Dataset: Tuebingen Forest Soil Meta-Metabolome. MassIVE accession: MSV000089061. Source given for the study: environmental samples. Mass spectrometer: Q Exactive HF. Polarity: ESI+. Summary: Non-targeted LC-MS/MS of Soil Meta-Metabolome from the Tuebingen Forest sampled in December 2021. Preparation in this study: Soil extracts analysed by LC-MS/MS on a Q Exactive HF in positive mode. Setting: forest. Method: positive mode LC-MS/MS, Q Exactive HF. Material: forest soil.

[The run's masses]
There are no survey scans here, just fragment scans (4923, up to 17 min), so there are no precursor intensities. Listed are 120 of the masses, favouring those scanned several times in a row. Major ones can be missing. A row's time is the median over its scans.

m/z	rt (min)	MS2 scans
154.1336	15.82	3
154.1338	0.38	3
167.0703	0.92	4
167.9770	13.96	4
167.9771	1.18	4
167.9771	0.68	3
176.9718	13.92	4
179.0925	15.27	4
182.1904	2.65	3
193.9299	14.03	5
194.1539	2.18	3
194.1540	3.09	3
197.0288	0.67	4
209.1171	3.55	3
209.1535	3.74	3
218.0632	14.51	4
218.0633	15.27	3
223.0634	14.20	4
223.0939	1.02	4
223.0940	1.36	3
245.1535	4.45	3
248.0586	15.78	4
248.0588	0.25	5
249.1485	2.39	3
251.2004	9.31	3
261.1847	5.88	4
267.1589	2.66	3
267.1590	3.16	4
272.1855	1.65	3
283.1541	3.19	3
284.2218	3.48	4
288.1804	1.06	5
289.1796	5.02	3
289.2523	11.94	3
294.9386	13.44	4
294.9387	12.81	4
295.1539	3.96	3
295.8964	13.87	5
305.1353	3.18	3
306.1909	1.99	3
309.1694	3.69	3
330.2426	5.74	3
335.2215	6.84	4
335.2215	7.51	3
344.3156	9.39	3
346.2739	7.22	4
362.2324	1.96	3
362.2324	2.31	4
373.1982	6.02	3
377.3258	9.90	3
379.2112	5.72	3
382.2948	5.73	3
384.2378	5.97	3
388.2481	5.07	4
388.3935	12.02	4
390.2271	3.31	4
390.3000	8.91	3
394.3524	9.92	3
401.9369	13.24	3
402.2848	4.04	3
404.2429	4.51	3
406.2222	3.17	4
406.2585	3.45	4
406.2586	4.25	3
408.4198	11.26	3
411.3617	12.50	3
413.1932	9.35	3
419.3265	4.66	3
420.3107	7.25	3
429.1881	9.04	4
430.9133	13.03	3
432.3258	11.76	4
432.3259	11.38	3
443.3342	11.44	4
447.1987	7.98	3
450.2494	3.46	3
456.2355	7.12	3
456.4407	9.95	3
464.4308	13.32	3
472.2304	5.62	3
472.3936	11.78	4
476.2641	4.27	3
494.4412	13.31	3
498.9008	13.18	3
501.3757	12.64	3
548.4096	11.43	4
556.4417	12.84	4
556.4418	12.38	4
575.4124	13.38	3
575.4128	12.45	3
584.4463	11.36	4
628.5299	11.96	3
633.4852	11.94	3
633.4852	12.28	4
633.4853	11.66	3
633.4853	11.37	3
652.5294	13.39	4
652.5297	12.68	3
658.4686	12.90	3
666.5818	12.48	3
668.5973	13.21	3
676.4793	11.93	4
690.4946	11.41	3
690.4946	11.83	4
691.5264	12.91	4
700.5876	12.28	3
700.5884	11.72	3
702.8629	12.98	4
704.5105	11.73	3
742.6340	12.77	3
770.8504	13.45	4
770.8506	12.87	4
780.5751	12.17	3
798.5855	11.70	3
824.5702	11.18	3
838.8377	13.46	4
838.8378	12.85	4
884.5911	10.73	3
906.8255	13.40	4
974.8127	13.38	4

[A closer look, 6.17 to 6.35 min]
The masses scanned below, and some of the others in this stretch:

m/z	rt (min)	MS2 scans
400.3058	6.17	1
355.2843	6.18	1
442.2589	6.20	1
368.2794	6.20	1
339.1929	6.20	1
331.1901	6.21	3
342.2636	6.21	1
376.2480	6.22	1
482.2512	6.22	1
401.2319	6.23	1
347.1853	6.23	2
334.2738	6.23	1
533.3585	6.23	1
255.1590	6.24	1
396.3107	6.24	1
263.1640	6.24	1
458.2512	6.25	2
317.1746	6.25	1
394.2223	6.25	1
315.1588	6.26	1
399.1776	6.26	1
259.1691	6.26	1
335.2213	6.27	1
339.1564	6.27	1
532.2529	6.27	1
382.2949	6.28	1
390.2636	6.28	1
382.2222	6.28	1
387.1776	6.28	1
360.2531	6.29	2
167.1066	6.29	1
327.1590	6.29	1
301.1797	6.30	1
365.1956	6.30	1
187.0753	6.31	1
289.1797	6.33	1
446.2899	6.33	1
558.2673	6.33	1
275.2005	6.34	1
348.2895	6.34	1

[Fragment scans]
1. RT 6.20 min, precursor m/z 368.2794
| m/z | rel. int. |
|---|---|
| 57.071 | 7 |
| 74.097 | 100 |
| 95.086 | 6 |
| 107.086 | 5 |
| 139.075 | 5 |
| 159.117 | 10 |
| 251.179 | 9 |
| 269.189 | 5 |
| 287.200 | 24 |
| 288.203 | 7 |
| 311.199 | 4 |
The ion is C21H38NO4+. Estimated probability 1.00.
Annotated peaks: m/z 57.071 C4H9+; m/z 95.086 C7H11+; m/z 107.086 C8H11+; m/z 139.075 C8H11O2+; m/z 251.179 C19H23+; m/z 287.200 C19H27O2+

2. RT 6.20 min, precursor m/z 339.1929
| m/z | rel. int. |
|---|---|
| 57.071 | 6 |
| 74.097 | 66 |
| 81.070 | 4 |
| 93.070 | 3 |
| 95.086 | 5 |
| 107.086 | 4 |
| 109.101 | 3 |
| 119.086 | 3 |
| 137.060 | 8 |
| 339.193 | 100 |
Ion formula probably C20H28NaO3+.

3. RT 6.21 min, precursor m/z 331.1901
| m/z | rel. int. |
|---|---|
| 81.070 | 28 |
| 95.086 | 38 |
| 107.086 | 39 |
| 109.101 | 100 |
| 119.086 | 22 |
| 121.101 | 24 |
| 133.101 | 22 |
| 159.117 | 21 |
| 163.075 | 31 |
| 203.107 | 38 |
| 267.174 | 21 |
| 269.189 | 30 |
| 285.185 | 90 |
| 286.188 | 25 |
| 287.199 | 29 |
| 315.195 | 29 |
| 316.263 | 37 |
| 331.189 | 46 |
The ion is C20H27O4+. Estimated probability 1.00.
Annotated peaks: m/z 81.070 C6H9+; m/z 95.086 C7H11+; m/z 107.086 C8H11+; m/z 109.101 C8H13+; m/z 119.086 C9H11+; m/z 163.075 C10H11O2+; m/z 203.107 C13H15O2+; m/z 267.174 C19H23O+; m/z 269.189 C19H25O+; m/z 285.185 C19H25O2+; m/z 331.189 C20H27O4+ (precursor)

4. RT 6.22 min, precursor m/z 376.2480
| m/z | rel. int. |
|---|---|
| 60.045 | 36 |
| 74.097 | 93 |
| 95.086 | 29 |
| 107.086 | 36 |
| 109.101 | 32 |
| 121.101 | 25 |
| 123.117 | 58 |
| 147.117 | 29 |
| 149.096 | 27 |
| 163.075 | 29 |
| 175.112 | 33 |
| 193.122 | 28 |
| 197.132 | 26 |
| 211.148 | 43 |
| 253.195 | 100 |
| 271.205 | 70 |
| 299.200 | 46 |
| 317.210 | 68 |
The ion is C22H34NO4+. Estimated probability 0.99. Class: Prenol lipids.
Annotated peaks: m/z 60.045 C2H6NO+; m/z 74.097 C4H12N+; m/z 95.086 C7H11+; m/z 107.086 C8H11+; m/z 109.101 C8H13+; m/z 149.096 C10H13O+; m/z 163.075 C10H11O2+; m/z 175.112 C12H15O+; m/z 193.122 C12H17O2+; m/z 197.132 C15H17+; m/z 211.148 C16H19+; m/z 253.195 C19H25+; m/z 271.205 C19H27O+; m/z 299.200 C20H27O2+

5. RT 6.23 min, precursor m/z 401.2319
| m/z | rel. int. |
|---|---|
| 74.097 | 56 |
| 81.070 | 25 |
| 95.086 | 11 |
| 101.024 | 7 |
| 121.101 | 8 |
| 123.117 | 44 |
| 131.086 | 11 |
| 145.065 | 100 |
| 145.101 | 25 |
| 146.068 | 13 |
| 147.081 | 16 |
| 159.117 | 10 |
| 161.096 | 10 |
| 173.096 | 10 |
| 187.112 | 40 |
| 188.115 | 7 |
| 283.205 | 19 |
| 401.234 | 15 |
The ion is C24H33O5+. Estimated probability 1.00.
Annotated peaks: m/z 81.070 C6H9+; m/z 95.086 C7H11+; m/z 101.024 C4H5O3+; m/z 145.065 C10H9O+; m/z 161.096 C11H13O+; m/z 173.096 C12H13O+; m/z 187.112 C13H15O+; m/z 283.205 C20H27O+; m/z 401.234 C24H33O5+ (precursor)

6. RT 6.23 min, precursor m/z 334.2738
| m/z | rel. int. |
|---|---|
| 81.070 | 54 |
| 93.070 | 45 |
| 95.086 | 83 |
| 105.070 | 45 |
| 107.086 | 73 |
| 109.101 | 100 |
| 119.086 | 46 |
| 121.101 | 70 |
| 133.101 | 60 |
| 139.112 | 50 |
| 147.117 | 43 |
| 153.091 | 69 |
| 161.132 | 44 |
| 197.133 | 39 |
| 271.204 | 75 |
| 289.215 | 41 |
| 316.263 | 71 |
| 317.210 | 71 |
The ion is C21H36NO2+. Estimated probability 1.00.
Annotated peaks: m/z 81.070 C6H9+; m/z 93.070 C7H9+; m/z 95.086 C7H11+; m/z 105.070 C8H9+; m/z 107.086 C8H11+; m/z 109.101 C8H13+; m/z 119.086 C9H11+; m/z 139.112 C9H15O+; m/z 153.091 C9H13O2+; m/z 161.132 C12H17+; m/z 316.263 C21H34NO+

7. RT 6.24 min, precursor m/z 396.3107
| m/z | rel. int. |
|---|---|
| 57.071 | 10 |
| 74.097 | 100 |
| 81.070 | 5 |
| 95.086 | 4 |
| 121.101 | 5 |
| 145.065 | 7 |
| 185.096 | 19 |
The ion is C23H42NO4+. Estimated probability 0.98.
Annotated peaks: m/z 57.071 C4H9+; m/z 81.070 C6H9+; m/z 95.086 C7H11+; m/z 145.065 C10H9O+; m/z 185.096 C13H13O+

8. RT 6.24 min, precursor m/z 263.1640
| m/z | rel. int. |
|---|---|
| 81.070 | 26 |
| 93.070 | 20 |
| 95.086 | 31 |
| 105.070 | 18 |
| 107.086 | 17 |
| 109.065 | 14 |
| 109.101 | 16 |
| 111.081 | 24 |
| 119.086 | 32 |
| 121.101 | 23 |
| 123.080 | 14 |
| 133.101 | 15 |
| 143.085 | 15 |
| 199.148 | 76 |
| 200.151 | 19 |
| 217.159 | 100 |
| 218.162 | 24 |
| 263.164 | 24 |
Ion C16H23O3+, likely [M+H]+ of C16H22O3; structure open. Estimated probability 0.92.
Annotated peaks: m/z 81.070 C6H9+; m/z 93.070 C7H9+; m/z 95.086 C7H11+; m/z 105.070 C8H9+; m/z 107.086 C8H11+; m/z 109.065 C7H9O+; m/z 109.101 C8H13+; m/z 111.081 C7H11O+; m/z 119.086 C9H11+; m/z 123.080 C8H11O+; m/z 143.085 C11H11+; m/z 199.148 C15H19+; m/z 217.159 C15H21O+; m/z 263.164 C16H23O3+ (precursor)

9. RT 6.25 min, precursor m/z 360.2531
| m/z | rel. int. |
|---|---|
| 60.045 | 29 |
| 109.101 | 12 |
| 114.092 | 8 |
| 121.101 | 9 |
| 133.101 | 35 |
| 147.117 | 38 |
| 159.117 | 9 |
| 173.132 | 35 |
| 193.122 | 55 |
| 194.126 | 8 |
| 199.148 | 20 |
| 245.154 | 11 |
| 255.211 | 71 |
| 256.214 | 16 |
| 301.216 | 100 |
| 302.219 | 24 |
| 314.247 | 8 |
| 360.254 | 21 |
Ion C22H34NO3+, likely [M+H]+ of C22H33NO3; structure open. Estimated probability 0.97. Class: Prenol lipids.
Annotated peaks: m/z 60.045 C2H6NO+; m/z 109.101 C8H13+; m/z 114.092 C6H12NO+; m/z 193.122 C12H17O2+; m/z 199.148 C15H19+; m/z 245.154 C16H21O2+; m/z 255.211 C19H27+; m/z 301.216 C20H29O2+; m/z 360.254 C22H34NO3+ (precursor)

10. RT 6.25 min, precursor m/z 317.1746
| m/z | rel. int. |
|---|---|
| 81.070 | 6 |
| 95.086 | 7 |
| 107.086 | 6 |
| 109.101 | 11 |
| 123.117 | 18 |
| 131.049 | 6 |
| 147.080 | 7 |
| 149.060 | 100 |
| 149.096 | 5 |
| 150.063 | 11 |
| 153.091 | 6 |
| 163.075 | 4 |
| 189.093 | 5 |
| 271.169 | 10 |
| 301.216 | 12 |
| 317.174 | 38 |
The ion is C19H25O4+. Estimated probability 1.00.
Annotated peaks: m/z 81.070 C6H9+; m/z 95.086 C7H11+; m/z 107.086 C8H11+; m/z 109.101 C8H13+; m/z 131.049 C9H7O+; m/z 149.060 C9H9O2+; m/z 149.096 C10H13O+; m/z 153.091 C9H13O2+; m/z 163.075 C10H11O2+; m/z 271.169 C18H23O2+; m/z 317.174 C19H25O4+ (precursor)

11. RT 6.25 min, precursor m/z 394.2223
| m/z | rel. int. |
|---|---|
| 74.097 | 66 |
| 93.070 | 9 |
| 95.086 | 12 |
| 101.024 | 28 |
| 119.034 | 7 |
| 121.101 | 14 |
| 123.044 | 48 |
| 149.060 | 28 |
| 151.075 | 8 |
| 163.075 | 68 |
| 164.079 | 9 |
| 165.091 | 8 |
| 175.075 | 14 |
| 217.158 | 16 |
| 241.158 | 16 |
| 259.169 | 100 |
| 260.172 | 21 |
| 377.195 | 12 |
The ion is C21H32NO6+. Estimated probability 1.00.
Annotated peaks: m/z 93.070 C7H9+; m/z 95.086 C7H11+; m/z 101.024 C4H5O3+; m/z 119.034 C4H7O4+; m/z 123.044 C7H7O2+; m/z 149.060 C9H9O2+; m/z 151.075 C9H11O2+; m/z 163.075 C10H11O2+; m/z 165.091 C10H13O2+; m/z 175.075 C11H11O2+; m/z 217.158 C15H21O+; m/z 241.158 C17H21O+; m/z 259.169 C17H23O2+

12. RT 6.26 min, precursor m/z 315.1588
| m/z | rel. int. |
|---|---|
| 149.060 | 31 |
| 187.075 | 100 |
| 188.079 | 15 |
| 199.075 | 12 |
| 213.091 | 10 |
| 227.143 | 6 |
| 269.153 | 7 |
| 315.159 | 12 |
The ion is C19H23O4+. Estimated probability 1.00. Class: Prenol lipids.
Annotated peaks: m/z 149.060 C9H9O2+; m/z 187.075 C12H11O2+; m/z 199.075 C13H11O2+; m/z 213.091 C14H13O2+; m/z 227.143 C16H19O+; m/z 269.153 C18H21O2+; m/z 315.159 C19H23O4+ (precursor)

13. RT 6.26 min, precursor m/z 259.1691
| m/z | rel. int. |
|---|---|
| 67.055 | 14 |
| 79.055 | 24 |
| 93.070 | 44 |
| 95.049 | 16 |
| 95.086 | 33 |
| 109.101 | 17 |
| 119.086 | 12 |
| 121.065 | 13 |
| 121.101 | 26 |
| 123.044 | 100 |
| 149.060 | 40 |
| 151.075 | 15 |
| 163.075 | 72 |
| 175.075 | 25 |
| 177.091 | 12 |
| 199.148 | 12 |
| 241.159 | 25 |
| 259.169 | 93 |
The ion is C17H23O2+. Estimated probability 0.99.
Annotated peaks: m/z 67.055 C5H7+; m/z 79.055 C6H7+; m/z 93.070 C7H9+; m/z 95.049 C6H7O+; m/z 95.086 C7H11+; m/z 109.101 C8H13+; m/z 119.086 C9H11+; m/z 121.065 C8H9O+; m/z 123.044 C7H7O2+; m/z 149.060 C9H9O2+; m/z 151.075 C9H11O2+; m/z 163.075 C10H11O2+; m/z 175.075 C11H11O2+; m/z 177.091 C11H13O2+; m/z 199.148 C15H19+; m/z 241.159 C17H21O+; m/z 259.169 C17H23O2+ (precursor)

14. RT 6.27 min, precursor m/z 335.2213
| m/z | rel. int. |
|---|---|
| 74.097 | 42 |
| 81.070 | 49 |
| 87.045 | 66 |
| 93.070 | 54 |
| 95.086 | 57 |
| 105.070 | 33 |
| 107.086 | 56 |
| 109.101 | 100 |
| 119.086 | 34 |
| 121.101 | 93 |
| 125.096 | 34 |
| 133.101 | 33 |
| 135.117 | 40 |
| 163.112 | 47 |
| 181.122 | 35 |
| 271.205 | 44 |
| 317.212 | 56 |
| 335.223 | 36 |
The ion is C20H31O4+. Estimated probability 1.00.
Annotated peaks: m/z 81.070 C6H9+; m/z 87.045 C4H7O2+; m/z 93.070 C7H9+; m/z 95.086 C7H11+; m/z 105.070 C8H9+; m/z 107.086 C8H11+; m/z 109.101 C8H13+; m/z 119.086 C9H11+; m/z 125.096 C8H13O+; m/z 163.112 C11H15O+; m/z 181.122 C11H17O2+; m/z 317.212 C20H29O3+; m/z 335.223 C20H31O4+ (precursor)

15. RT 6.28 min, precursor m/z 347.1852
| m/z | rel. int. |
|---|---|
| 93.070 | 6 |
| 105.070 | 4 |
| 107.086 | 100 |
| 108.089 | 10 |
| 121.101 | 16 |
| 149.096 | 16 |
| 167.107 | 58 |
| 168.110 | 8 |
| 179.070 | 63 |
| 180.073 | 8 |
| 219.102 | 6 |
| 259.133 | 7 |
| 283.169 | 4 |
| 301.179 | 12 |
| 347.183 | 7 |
Ion C20H27O5+, likely [M+H]+ of C20H26O5; structure open. Estimated probability 0.73.
Annotated peaks: m/z 93.070 C7H9+; m/z 105.070 C8H9+; m/z 107.086 C8H11+; m/z 149.096 C10H13O+; m/z 167.107 C10H15O2+; m/z 179.070 C10H11O3+; m/z 219.102 C13H15O3+; m/z 259.133 C16H19O3+; m/z 283.169 C19H23O2+; m/z 301.179 C19H25O3+; m/z 347.183 C20H27O5+ (precursor)

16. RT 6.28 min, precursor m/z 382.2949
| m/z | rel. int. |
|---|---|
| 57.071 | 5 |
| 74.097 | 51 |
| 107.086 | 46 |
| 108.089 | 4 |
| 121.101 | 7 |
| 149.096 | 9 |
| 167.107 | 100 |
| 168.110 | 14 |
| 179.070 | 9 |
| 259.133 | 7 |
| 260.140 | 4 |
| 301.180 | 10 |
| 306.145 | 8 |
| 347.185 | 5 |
The ion is C22H40NO4+. Estimated probability 0.97.
Annotated peaks: m/z 57.071 C4H9+; m/z 107.086 C8H11+; m/z 149.096 C10H13O+; m/z 167.107 C10H15O2+; m/z 179.070 C10H11O3+

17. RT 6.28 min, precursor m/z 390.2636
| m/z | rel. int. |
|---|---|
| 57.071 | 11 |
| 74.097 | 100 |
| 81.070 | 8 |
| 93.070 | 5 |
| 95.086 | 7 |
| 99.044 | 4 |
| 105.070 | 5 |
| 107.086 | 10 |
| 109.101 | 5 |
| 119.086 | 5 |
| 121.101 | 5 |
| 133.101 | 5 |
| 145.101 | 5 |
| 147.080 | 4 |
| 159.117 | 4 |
The ion is C23H36NO4+. Estimated probability 0.98.
Annotated peaks: m/z 57.071 C4H9+; m/z 74.097 C4H12N+; m/z 81.070 C6H9+; m/z 93.070 C7H9+; m/z 95.086 C7H11+; m/z 99.044 C5H7O2+; m/z 105.070 C8H9+; m/z 107.086 C8H11+; m/z 109.101 C8H13+; m/z 119.086 C9H11+

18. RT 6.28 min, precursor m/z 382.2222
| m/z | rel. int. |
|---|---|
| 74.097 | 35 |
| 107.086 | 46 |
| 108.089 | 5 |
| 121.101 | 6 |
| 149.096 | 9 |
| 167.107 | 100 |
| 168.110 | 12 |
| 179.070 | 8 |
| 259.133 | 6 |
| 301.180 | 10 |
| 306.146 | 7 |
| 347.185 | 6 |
The ion is C20H32NO6+. Estimated probability 0.99.
Annotated peaks: m/z 107.086 C8H11+; m/z 149.096 C10H13O+; m/z 167.107 C10H15O2+; m/z 179.070 C10H11O3+; m/z 301.180 C19H25O3+

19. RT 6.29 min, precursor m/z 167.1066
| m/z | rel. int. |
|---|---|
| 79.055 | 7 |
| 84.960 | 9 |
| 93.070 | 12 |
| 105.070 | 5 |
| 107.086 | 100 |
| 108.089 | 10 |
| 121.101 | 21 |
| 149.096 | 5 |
The ion is C10H15O2+. Estimated probability 1.00.
Annotated peaks: m/z 79.055 C6H7+; m/z 93.070 C7H9+; m/z 105.070 C8H9+; m/z 107.086 C8H11+; m/z 149.096 C10H13O+

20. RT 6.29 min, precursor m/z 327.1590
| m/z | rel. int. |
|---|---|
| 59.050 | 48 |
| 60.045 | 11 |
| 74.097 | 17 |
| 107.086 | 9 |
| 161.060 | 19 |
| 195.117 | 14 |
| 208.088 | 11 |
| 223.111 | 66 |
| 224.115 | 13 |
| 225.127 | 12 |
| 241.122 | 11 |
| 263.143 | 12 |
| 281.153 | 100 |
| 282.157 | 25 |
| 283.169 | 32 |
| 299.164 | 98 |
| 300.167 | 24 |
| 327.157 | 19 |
The ion is C20H23O4+. Estimated probability 1.00.
Structure candidates, most likely first: CC12CCCC3(C)C1=C(OC2=O)C(=O)c1cc(C(C)(C)O)ccc13 as [M+H]+ (0.32); Cc1c2c3c(cc(=O)c1C)CCC14C(=O)OC(CC1C)C(C2)C34O as [M+H]+ (0.06); CC1(C(=O)O)CCCC2(C)C1=C(O)C(=O)c1cc(C(C)(C)O)ccc12 as [M+H-H2O]+ (0.05); Cc1cc(=O)c(C)c2c3c1CC1C4CC(C)C(CC2)(C(=O)O4)C31O as [M+H]+ (0.05); not listed (0.52)
Annotated peaks: m/z 59.050 C3H7O+; m/z 107.086 C8H11+; m/z 161.060 C10H9O2+; m/z 195.117 C15H15+; m/z 208.088 C15H12O+•; m/z 223.111 C16H15O+; m/z 225.127 C16H17O+; m/z 241.122 C16H17O2+; m/z 263.143 C19H19O+; m/z 281.153 C19H21O2+; m/z 283.169 C19H23O2+; m/z 299.164 C19H23O3+; m/z 327.157 C20H23O4+ (precursor)

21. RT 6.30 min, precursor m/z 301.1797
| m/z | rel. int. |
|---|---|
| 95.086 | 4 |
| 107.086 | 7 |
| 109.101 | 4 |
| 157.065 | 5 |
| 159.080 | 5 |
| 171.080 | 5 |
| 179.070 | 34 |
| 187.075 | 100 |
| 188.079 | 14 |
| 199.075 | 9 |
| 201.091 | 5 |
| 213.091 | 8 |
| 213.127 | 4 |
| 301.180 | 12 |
The ion is C19H25O3+. Estimated probability 1.00.
Annotated peaks: m/z 95.086 C7H11+; m/z 107.086 C8H11+; m/z 109.101 C8H13+; m/z 157.065 C11H9O+; m/z 159.080 C11H11O+; m/z 171.080 C12H11O+; m/z 179.070 C10H11O3+; m/z 187.075 C12H11O2+; m/z 199.075 C13H11O2+; m/z 201.091 C13H13O2+; m/z 213.091 C14H13O2+; m/z 213.127 C15H17O+; m/z 301.180 C19H25O3+ (precursor)

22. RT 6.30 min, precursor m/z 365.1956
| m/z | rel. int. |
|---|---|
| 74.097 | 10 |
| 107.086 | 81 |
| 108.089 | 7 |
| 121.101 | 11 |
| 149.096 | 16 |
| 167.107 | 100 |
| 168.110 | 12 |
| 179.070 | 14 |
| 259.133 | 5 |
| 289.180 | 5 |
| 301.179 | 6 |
Ion C20H29O6+, likely [M+H]+ of C20H28O6; structure open. Estimated probability 0.91.
Annotated peaks: m/z 107.086 C8H11+; m/z 149.096 C10H13O+; m/z 167.107 C10H15O2+; m/z 179.070 C10H11O3+; m/z 259.133 C16H19O3+; m/z 289.180 C18H25O3+; m/z 301.179 C19H25O3+

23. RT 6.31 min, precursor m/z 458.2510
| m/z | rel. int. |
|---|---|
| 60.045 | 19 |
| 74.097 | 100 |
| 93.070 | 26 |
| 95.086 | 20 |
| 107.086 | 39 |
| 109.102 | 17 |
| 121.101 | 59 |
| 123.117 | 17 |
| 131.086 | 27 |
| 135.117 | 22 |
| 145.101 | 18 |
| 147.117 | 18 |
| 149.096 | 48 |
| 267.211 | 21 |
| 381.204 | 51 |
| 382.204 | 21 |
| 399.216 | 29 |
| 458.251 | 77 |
The ion is C24H37NNaO6+. This ion alone may not settle the call. Estimated probability 0.93.
Annotated peaks: m/z 60.045 C2H6NO+; m/z 74.097 C4H12N+; m/z 93.070 C7H9+; m/z 95.086 C7H11+; m/z 107.086 C8H11+; m/z 109.102 C8H13+; m/z 149.096 C10H13O+; m/z 267.211 C20H27+; m/z 381.204 C22H30NaO4+; m/z 399.216 C22H32NaO5+; m/z 458.251 C24H37NNaO6+ (precursor)

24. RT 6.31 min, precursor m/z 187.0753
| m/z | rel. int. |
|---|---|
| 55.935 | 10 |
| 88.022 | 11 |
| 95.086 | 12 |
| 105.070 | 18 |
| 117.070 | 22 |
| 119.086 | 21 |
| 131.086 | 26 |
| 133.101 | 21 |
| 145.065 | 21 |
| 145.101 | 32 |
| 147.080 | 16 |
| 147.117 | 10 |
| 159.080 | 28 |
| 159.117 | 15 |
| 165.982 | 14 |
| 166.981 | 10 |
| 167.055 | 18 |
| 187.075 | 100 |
Ion C12H11O2+, likely [M+H]+ of C12H10O2; structure open.

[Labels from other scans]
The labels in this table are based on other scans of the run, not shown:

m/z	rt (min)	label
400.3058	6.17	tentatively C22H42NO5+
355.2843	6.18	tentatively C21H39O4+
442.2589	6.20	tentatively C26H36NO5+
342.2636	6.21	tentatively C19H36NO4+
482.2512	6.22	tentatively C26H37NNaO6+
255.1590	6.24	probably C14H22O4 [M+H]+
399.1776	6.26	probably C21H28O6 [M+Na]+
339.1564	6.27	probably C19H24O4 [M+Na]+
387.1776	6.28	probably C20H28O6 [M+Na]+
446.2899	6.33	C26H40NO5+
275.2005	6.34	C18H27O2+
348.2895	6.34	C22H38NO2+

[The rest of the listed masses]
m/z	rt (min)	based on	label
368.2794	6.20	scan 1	C21H38NO4+
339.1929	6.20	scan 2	tentatively C20H28NaO3+
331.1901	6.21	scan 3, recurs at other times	C20H27O4+ (perhaps background, or a peak's tail)
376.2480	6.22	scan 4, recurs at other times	C22H34NO4+ (perhaps background, or a peak's tail)
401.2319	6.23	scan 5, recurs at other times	C24H33O5+ (perhaps background, or a peak's tail)
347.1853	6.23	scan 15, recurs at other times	probably C20H26O5 [M+H]+ (perhaps background, or a peak's tail)
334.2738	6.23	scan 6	C21H36NO2+
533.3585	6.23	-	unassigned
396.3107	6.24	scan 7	C23H42NO4+
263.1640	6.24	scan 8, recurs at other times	probably C16H22O3 [M+H]+ (perhaps background, or a peak's tail)
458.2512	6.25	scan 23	probably C24H37NNaO6+
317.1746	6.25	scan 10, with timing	probably [M+H]+ of the molecule that gives 339.1564 (C19H24O4)
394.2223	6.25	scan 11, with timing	probably [M+NH4]+ of the molecule that gives 399.1776 (C21H28O6)
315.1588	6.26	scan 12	C19H23O4+
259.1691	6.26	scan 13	C17H23O2+
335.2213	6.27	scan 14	C20H31O4+
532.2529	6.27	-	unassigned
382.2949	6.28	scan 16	C22H40NO4+
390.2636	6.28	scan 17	C23H36NO4+
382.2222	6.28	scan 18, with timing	probably [M+NH4]+ of the molecule that gives 387.1776 (C20H28O6)
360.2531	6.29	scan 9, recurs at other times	probably C22H33NO3 [M+H]+ (perhaps background, or a peak's tail)
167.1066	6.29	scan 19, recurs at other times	C10H15O2+ (perhaps background, or a peak's tail)
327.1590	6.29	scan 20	C20H23O4+
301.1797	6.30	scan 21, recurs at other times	C19H25O3+ (perhaps background, or a peak's tail)
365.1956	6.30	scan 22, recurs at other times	probably C20H28O6 [M+H]+ (perhaps background, or a peak's tail)
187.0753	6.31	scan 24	probably C12H10O2 [M+H]+
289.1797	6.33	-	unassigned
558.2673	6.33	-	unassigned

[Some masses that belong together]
- At 6.26 min, 2 masses probably come from one molecule, C21H28O6: 399.1776 [M+Na]+ and 394.2223 [M+NH4]+.
- At 6.27 min, 2 masses probably come from one molecule, C19H24O4: 339.1564 [M+Na]+ and 317.1746 [M+H]+.
- At 6.28 min, 2 masses probably come from one molecule, C20H28O6: 387.1776 [M+Na]+ and 382.2222 [M+NH4]+.